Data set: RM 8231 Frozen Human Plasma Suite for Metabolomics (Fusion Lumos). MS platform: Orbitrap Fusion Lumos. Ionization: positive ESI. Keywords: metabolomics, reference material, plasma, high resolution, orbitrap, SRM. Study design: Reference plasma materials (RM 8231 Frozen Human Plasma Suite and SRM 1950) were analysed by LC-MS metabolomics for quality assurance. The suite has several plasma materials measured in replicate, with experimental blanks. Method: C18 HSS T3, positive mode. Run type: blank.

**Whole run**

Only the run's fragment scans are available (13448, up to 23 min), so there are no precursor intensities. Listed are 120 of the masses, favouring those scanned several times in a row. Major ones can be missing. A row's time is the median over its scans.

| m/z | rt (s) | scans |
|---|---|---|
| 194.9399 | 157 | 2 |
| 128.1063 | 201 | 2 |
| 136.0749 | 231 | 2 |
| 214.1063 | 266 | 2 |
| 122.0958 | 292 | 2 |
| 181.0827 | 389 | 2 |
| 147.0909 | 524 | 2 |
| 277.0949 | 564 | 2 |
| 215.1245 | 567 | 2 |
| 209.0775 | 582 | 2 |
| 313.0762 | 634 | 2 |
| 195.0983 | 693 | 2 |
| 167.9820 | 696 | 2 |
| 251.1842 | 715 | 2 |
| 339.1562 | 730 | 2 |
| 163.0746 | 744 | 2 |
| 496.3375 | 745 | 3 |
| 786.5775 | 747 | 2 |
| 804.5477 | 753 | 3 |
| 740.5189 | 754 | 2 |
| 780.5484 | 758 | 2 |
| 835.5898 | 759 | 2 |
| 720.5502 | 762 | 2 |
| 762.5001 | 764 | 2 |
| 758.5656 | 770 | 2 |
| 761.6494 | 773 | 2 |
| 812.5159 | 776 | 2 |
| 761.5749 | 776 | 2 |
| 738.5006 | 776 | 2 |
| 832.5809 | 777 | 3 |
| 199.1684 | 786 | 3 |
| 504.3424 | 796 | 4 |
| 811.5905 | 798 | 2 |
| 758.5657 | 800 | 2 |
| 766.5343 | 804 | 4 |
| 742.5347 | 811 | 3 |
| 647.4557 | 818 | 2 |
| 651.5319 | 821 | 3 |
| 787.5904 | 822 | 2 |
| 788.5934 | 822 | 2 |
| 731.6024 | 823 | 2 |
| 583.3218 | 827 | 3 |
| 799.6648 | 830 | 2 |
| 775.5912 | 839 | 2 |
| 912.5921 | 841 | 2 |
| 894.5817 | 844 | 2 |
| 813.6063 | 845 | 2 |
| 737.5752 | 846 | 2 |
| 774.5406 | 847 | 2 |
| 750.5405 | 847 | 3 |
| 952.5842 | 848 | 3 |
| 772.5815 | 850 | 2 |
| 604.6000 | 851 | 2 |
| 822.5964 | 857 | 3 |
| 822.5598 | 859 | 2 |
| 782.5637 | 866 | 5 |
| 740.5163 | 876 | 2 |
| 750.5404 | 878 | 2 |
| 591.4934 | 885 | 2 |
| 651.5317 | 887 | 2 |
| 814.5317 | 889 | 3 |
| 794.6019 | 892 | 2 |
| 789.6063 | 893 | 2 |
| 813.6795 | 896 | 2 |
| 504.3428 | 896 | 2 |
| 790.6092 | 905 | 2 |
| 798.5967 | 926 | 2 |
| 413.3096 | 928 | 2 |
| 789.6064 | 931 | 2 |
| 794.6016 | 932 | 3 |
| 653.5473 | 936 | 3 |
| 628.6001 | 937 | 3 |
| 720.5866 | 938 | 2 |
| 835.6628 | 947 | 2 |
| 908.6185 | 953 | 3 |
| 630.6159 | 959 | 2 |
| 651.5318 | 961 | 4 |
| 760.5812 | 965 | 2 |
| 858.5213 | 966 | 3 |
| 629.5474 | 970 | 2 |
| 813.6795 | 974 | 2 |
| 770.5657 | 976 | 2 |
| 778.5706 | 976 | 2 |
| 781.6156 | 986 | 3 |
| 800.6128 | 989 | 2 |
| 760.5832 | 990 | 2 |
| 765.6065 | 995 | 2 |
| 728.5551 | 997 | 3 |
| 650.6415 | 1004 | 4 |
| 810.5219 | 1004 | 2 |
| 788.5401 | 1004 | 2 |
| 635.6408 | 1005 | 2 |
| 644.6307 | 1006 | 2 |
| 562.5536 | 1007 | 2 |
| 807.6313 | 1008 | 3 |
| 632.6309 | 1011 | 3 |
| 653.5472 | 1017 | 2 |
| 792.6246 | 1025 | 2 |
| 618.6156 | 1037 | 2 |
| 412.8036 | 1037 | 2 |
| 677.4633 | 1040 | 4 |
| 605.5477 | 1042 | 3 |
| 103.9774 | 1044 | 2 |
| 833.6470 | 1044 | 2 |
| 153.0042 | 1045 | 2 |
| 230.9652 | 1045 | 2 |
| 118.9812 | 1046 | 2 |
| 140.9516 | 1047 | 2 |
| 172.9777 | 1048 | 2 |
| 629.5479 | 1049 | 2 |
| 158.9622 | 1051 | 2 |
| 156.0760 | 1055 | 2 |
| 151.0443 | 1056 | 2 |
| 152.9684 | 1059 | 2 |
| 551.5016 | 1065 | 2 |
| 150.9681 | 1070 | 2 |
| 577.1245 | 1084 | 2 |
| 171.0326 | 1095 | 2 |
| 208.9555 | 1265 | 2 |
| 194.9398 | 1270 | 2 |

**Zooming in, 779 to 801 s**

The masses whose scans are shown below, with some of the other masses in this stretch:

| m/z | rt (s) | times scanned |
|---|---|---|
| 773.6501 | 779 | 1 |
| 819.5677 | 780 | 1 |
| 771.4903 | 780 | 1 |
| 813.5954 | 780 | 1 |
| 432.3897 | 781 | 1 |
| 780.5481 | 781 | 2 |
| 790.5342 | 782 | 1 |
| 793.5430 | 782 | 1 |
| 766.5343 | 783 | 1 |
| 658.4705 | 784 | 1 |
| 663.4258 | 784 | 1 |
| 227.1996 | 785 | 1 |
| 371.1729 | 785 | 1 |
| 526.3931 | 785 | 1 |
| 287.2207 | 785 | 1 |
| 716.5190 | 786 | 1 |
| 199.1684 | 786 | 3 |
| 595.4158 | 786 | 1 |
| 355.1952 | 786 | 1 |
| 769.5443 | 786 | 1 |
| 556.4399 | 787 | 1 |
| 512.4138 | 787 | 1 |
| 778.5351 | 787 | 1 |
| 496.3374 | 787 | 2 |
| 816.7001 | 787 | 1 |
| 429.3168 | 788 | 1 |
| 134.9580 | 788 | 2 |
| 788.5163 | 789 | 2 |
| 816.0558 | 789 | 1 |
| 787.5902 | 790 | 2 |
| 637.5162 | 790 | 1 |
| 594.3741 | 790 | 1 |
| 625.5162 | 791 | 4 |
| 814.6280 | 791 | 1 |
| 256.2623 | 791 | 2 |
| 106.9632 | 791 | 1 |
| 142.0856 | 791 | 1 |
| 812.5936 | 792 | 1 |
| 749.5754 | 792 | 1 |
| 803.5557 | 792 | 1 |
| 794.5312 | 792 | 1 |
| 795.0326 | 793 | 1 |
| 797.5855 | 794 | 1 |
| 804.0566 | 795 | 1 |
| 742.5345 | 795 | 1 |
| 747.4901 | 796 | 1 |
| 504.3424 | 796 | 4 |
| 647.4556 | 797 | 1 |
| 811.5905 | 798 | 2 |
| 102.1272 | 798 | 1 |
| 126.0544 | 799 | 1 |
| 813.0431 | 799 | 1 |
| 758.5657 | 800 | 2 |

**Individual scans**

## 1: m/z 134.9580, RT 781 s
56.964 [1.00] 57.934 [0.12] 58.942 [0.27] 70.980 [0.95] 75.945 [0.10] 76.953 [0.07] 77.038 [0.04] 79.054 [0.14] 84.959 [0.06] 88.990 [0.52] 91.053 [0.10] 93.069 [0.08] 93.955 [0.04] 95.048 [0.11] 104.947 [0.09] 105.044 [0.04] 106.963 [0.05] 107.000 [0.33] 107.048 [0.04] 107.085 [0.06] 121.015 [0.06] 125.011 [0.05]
Formula: undetermined. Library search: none.

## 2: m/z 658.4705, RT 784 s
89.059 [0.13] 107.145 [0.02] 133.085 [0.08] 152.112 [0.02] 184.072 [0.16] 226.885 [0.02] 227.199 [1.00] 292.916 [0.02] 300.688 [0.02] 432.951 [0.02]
Likely CCCCCCCCCCCC(=O)OCCOCCOCCOCCOCCOCCOCCOCCOCCOCCO or a close isomer (C32H64O12, [M+NH4]+).
Assigned peaks:
  89.059: C4H9O2+
  133.085: C6H13O3+
  227.199: C14H27O2+

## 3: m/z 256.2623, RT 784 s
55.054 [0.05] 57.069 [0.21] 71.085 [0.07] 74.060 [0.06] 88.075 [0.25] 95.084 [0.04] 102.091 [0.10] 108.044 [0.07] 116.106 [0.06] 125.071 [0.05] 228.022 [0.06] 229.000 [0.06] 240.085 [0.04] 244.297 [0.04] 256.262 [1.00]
[M+H]+ of C16H33NO; a weak lead is Palmitamide, CCCCCCCCCCCCCCCC(N)=O or something close to it.
Assigned peaks:
  55.054: C4H7+
  57.069: C4H9+
  71.085: C5H11+
  74.060: C3H8NO+
  88.075: C4H10NO+
  95.084: C7H11+
  102.091: C5H12NO+
  116.106: C6H14NO+
  256.262: C16H34NO+ precursor

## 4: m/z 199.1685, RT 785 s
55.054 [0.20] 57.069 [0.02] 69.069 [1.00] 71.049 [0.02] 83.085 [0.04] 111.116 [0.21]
Ion formula C12H23O2+; adduct and structure open.
Assigned peaks:
  55.054: C4H7+
  69.069: C5H9+
  111.116: C8H15+ (C4H8O2 lost)

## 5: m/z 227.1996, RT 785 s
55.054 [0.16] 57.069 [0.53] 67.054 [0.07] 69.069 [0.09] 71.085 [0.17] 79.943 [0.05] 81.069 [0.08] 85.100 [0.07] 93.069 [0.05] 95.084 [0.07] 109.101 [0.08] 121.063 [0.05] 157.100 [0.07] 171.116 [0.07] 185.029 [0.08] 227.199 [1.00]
Ion formula C14H27O2+; adduct and structure open.
Assigned peaks:
  55.054: C4H7+
  57.069: C4H9+
  67.054: C5H7+
  69.069: C5H9+
  71.085: C5H11+
  81.069: C6H9+
  85.100: C6H13+
  93.069: C7H9+
  95.084: C7H11+
  109.101: C8H13+
  227.199: C14H27O2+ precursor

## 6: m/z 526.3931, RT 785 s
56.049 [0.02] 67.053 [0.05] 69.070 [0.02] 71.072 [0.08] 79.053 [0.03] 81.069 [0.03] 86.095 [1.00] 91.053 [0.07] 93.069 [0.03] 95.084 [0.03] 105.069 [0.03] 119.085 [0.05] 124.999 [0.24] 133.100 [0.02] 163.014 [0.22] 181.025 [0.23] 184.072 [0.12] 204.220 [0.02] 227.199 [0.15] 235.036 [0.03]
Low-mass fragments fit 91.053 C7H7+, 86.095 C5H12N+. Formula: undetermined. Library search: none.

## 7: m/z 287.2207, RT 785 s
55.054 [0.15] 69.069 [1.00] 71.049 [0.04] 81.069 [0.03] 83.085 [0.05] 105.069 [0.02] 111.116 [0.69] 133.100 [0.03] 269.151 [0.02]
Neutral formula C16H30O4 ([M+H]+); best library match 2,2,4-Trimethyl-1,3-pentadienol diisobutyrate, SMILES CC(C)C(=O)OCC(C)(C)C(OC(=O)C(C)C)C(C)C.
Assigned peaks:
  55.054: C4H7+
  69.069: C5H9+
  71.049: C4H7O+ (*C(=O)C(C)C)
  83.085: C6H11+
  111.116: C8H15+

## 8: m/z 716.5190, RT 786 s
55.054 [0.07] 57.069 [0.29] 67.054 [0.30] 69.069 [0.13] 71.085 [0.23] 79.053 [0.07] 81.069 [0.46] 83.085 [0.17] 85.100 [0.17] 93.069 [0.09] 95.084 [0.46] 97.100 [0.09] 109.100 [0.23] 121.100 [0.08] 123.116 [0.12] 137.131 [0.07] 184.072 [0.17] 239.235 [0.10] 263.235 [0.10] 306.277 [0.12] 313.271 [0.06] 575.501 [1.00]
Ion formula C39H75NO8P+; adduct and structure open.
Assigned peaks:
  55.054: C4H7+
  57.069: C4H9+
  67.054: C5H7+
  69.069: C5H9+
  71.085: C5H11+
  79.053: C6H7+
  81.069: C6H9+
  83.085: C6H11+
  85.100: C6H13+
  93.069: C7H9+
  95.084: C7H11+
  97.100: C7H13+
  109.100: C8H13+
  121.100: C9H13+
  123.116: C9H15+
  137.131: C10H17+
  184.072: C5H15NO4P+
  239.235: C16H31O+
  263.235: C18H31O+
  306.277: C20H36NO+
  313.271: C19H37O3+
  575.501: C37H67O4+

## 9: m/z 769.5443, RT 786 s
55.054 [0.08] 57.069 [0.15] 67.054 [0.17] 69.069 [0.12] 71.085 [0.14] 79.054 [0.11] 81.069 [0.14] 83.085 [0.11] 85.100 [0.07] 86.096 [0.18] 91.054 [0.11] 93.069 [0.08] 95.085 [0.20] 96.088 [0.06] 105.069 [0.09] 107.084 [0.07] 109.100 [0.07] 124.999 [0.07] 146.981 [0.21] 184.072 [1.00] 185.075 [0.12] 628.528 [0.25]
Low-mass fragments fit 109.100 C8H13+, 107.084 C8H11+, 105.069 C8H9+, 95.085 C7H11+, 93.069 C7H9+, 91.054 C7H7+, 86.096 C5H12N+, 85.100 C6H13+, 83.085 C6H11+, 81.069 C6H9+, 79.054 C6H7+, 71.085 C5H11+, 69.069 C5H9+, 67.054 C5H7+, 57.069 C4H9+, 55.054 C4H7+. Formula: undetermined. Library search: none.

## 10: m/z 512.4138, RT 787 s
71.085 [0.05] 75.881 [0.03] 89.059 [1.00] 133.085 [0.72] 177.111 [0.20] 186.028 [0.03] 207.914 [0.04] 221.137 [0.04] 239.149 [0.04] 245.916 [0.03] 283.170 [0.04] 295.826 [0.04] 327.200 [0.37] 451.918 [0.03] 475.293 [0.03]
C26H58NO8+; most likely C26H54O8 as [M+NH4]+. No structure assigned. Likely class: Organooxygen compounds.
Assigned peaks:
  71.085: C5H11+
  89.059: C4H9O2+
  133.085: C6H13O3+
  177.111: C8H17O4+
  221.137: C10H21O5+
  327.200: C14H31O8+

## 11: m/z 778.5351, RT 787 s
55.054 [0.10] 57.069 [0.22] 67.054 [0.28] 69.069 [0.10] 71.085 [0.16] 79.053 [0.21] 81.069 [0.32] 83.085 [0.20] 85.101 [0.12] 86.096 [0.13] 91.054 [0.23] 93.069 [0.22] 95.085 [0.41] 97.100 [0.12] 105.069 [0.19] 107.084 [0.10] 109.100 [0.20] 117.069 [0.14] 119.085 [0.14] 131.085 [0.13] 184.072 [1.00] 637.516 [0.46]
Ion formula C44H77NO8P+; adduct and structure open.
Assigned peaks:
  55.054: C4H7+
  57.069: C4H9+
  67.054: C5H7+
  69.069: C5H9+
  71.085: C5H11+
  79.053: C6H7+
  81.069: C6H9+
  83.085: C6H11+
  85.101: C6H13+
  86.096: C5H12N+
  91.054: C7H7+
  93.069: C7H9+
  95.085: C7H11+
  97.100: C7H13+
  105.069: C8H9+
  107.084: C8H11+
  109.100: C8H13+
  117.069: C9H9+
  119.085: C9H11+
  131.085: C10H11+
  184.072: C5H15NO4P+
  637.516: C42H69O4+

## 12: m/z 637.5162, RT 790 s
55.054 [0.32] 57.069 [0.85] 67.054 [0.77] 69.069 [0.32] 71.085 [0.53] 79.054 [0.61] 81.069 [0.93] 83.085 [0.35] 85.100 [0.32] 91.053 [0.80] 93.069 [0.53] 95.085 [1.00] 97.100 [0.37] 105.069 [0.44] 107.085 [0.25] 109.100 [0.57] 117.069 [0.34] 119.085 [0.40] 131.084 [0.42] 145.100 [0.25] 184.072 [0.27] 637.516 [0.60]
Tentative composition C42H69O4+.
Assigned peaks:
  55.054: C4H7+
  57.069: C4H9+
  67.054: C5H7+
  69.069: C5H9+
  71.085: C5H11+
  79.054: C6H7+
  81.069: C6H9+
  83.085: C6H11+
  85.100: C6H13+
  91.053: C7H7+
  93.069: C7H9+
  95.085: C7H11+
  97.100: C7H13+
  105.069: C8H9+
  107.085: C8H11+
  109.100: C8H13+
  117.069: C9H9+
  119.085: C9H11+
  131.084: C10H11+
  145.100: C11H13+
  637.516: C42H69O4+ precursor

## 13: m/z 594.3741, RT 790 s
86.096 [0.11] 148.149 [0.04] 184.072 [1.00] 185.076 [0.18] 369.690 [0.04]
Tentatively the lipid PC 21:1;O (C29H56NO9P, [M+H]+).
Assigned peaks:
  86.096: C5H12N+
  184.072: C5H15NO4P+

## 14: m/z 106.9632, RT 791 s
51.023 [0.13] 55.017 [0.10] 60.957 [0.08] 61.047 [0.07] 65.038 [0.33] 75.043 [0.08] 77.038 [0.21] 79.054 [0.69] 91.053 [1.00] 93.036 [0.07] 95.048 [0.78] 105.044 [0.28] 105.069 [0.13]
Formula: undetermined. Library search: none.

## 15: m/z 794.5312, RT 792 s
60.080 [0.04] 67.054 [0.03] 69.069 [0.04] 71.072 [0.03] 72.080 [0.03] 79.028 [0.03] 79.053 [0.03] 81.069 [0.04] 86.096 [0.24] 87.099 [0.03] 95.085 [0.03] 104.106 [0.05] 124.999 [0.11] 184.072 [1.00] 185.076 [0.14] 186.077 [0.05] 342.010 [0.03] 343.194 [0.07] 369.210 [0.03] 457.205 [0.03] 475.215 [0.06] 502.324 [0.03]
Tentative composition C44H77NO9P+. Another ion of the same compound would help confirm this.
Assigned peaks:
  86.096: C5H12N+
  104.106: C5H14NO+
  124.999: C2H6O4P+
  184.072: C5H15NO4P+

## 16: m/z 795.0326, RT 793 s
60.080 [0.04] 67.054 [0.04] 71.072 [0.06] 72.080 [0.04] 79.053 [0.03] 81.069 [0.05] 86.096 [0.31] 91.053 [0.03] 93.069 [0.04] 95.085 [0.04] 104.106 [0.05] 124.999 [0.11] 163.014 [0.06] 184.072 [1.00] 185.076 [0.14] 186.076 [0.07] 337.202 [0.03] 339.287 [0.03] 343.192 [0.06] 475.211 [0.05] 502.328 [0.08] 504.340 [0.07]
Low-mass fragments fit 104.106 C5H14NO+, 86.096 C5H12N+, 81.069 C6H9+. Formula: undetermined. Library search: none.

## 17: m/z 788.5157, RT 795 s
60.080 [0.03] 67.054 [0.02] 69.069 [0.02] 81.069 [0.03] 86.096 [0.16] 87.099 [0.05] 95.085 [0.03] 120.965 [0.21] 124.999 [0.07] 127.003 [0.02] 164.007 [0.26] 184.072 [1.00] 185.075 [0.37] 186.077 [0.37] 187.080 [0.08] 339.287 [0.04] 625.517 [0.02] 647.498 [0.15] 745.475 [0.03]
Tentative composition C43H76NNaO8P+. A better scan would help confirm this.
Assigned peaks:
  86.096: C5H12N+
  164.007: C2H8NNaO4P+

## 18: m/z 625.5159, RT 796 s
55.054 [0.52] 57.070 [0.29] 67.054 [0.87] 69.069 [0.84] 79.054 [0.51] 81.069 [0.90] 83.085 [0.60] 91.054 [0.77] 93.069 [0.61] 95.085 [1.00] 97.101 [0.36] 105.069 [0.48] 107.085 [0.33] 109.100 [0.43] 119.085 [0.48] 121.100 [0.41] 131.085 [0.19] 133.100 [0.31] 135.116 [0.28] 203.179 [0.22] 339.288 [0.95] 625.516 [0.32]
C41H69O4+; most likely C41H70O5 as [M+H-H2O]+. No structure assigned.
Assigned peaks:
  55.054: C4H7+
  57.070: C4H9+
  67.054: C5H7+
  69.069: C5H9+
  79.054: C6H7+
  81.069: C6H9+
  83.085: C6H11+
  91.054: C7H7+
  93.069: C7H9+
  95.085: C7H11+
  97.101: C7H13+
  105.069: C8H9+
  107.085: C8H11+
  109.100: C8H13+
  119.085: C9H11+
  121.100: C9H13+
  131.085: C10H11+
  133.100: C10H13+
  135.116: C10H15+
  203.179: C15H23+
  339.288: C21H39O3+
  625.516: C41H69O4+ precursor

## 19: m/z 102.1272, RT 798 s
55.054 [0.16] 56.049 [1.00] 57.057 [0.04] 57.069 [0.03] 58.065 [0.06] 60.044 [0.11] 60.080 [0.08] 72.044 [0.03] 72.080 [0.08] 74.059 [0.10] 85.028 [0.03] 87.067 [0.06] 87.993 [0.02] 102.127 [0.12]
Ion formula C6H16N+; adduct and structure open.

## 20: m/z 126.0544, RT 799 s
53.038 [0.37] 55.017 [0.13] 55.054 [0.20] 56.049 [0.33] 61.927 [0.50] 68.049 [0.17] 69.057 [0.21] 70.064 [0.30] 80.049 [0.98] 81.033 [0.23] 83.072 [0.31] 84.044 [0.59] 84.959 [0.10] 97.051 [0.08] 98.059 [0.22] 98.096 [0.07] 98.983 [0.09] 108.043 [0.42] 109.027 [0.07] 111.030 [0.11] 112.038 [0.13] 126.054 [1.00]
C6H8NO2+; most likely C6H7NO2 as [M+H]+. No structure assigned.
Structure candidates for C6H7NO2 [M+H]+, most likely first:
  4-Aminocatechol, Nc1ccc(O)c(O)c1 8%
  4-iminocyclohexa-1,5-diene-1,3-diol, N=C1C=CC(O)=CC1O 4%
  3-aminobenzene-1,2-diol, Nc1cccc(O)c1O 3%
  none of these 85%
Assigned peaks:
  53.038: C4H5+ (C2H3NO2 lost)
  55.017: C3H3O+ (C3H5NO lost)
  55.054: C4H7+ (C2HNO2 lost)
  56.049: C3H6N+ (C3H2O2 lost)
  68.049: C4H6N+ (C2H2O2 lost)
  70.064: C4H8N+ (C2O2 lost)
  80.049: C5H6N+ (CH2O2 lost)
  81.033: C5H5O+ (CH3NO lost)
  84.044: C4H6NO+ (C2H2O lost)
  98.059: C5H8NO+ (CO lost)
  108.043: C6H6NO+ (H2O lost)
  109.027: C6H5O2+ (NH3 lost)
  111.030: C5H5NO2+•
  112.038: C5H6NO2+ (CH2 lost)
  126.054: C6H8NO2+ precursor

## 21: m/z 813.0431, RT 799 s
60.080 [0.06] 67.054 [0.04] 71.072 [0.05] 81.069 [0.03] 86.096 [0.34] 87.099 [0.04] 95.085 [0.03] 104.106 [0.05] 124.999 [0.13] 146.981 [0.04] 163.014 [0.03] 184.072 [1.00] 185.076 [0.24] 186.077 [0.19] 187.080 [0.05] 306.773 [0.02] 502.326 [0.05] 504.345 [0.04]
Low-mass fragments fit 86.096 C5H12N+, 60.080 C3H10N+. Formula: undetermined. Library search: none.

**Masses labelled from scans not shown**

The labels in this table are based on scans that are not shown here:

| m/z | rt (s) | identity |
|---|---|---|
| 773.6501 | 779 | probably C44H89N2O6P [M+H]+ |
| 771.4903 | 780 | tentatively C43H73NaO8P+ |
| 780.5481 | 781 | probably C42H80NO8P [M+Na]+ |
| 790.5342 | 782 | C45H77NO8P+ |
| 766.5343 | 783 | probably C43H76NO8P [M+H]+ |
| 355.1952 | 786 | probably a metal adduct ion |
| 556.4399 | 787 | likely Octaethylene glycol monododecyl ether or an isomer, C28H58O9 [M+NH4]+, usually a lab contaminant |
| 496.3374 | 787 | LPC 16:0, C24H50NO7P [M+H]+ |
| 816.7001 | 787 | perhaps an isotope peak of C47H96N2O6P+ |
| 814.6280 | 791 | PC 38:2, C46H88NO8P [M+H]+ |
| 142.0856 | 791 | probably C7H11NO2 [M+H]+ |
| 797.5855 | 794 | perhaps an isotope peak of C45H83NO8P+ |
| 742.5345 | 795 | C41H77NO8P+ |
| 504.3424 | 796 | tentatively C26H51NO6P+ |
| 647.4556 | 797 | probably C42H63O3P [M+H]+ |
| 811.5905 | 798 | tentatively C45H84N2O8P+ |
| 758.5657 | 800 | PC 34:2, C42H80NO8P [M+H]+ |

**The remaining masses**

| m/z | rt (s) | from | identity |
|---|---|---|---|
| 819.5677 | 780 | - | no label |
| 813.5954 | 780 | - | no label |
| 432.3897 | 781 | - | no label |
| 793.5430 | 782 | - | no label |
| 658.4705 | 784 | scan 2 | likely CCCCCCCCCCCC(=O)OCCOCCOCCOCCOCCOCCOCCOCCOCCOCCO or an isomer, C32H64O12 [M+NH4]+, usually a lab contaminant |
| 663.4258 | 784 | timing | probably [M+Na]+ of the molecule that gives 658.4705 (C32H64O12), usually a lab contaminant |
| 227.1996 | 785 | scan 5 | C14H27O2+ |
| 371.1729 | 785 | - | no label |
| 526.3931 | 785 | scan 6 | no label |
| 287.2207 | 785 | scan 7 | putatively 2,2,4-Trimethyl-1,3-pentadienol diisobutyrate, C16H30O4 [M+H]+, usually a lab contaminant |
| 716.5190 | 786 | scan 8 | C39H75NO8P+ |
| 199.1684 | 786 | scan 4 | C12H23O2+ |
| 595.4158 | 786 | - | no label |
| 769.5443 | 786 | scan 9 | no label |
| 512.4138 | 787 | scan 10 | probably C26H54O8 [M+NH4]+ |
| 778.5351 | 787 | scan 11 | C44H77NO8P+ |
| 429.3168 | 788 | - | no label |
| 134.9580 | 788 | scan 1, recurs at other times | no label (perhaps background, or a peak's tail) |
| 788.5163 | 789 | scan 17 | tentatively C43H76NNaO8P+ |
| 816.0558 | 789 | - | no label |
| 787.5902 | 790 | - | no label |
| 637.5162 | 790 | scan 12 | tentatively C42H69O4+ |
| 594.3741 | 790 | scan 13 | tentatively PC 21:1;O, C29H56NO9P [M+H]+ |
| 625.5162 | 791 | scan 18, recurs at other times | probably C41H70O5 [M+H-H2O]+ (perhaps background, or a peak's tail) |
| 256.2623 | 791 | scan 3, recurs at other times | tentatively Palmitamide or an isomer, C16H33NO [M+H]+, usually a lab contaminant (perhaps background, or a peak's tail) |
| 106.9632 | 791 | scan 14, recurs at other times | no label (perhaps background, or a peak's tail) |
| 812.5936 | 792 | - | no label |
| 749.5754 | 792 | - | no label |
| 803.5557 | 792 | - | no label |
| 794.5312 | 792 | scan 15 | tentatively C44H77NO9P+ |
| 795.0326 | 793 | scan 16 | no label |
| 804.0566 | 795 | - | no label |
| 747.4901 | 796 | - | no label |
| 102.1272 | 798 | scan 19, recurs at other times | probably C6H16N+ (perhaps background, or a peak's tail) |
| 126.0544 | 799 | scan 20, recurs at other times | probably C6H7NO2 [M+H]+ (perhaps background, or a peak's tail) |
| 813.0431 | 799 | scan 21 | no label |

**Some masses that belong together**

- At 784 s, 2 masses probably come from one molecule, likely CCCCCCCCCCCC(=O)OCCOCCOCCOCCOCCOCCOCCOCCOCCOCCO or an isomer (C32H64O12), usually a lab contaminant: 658.4705 [M+NH4]+ and 663.4258 [M+Na]+.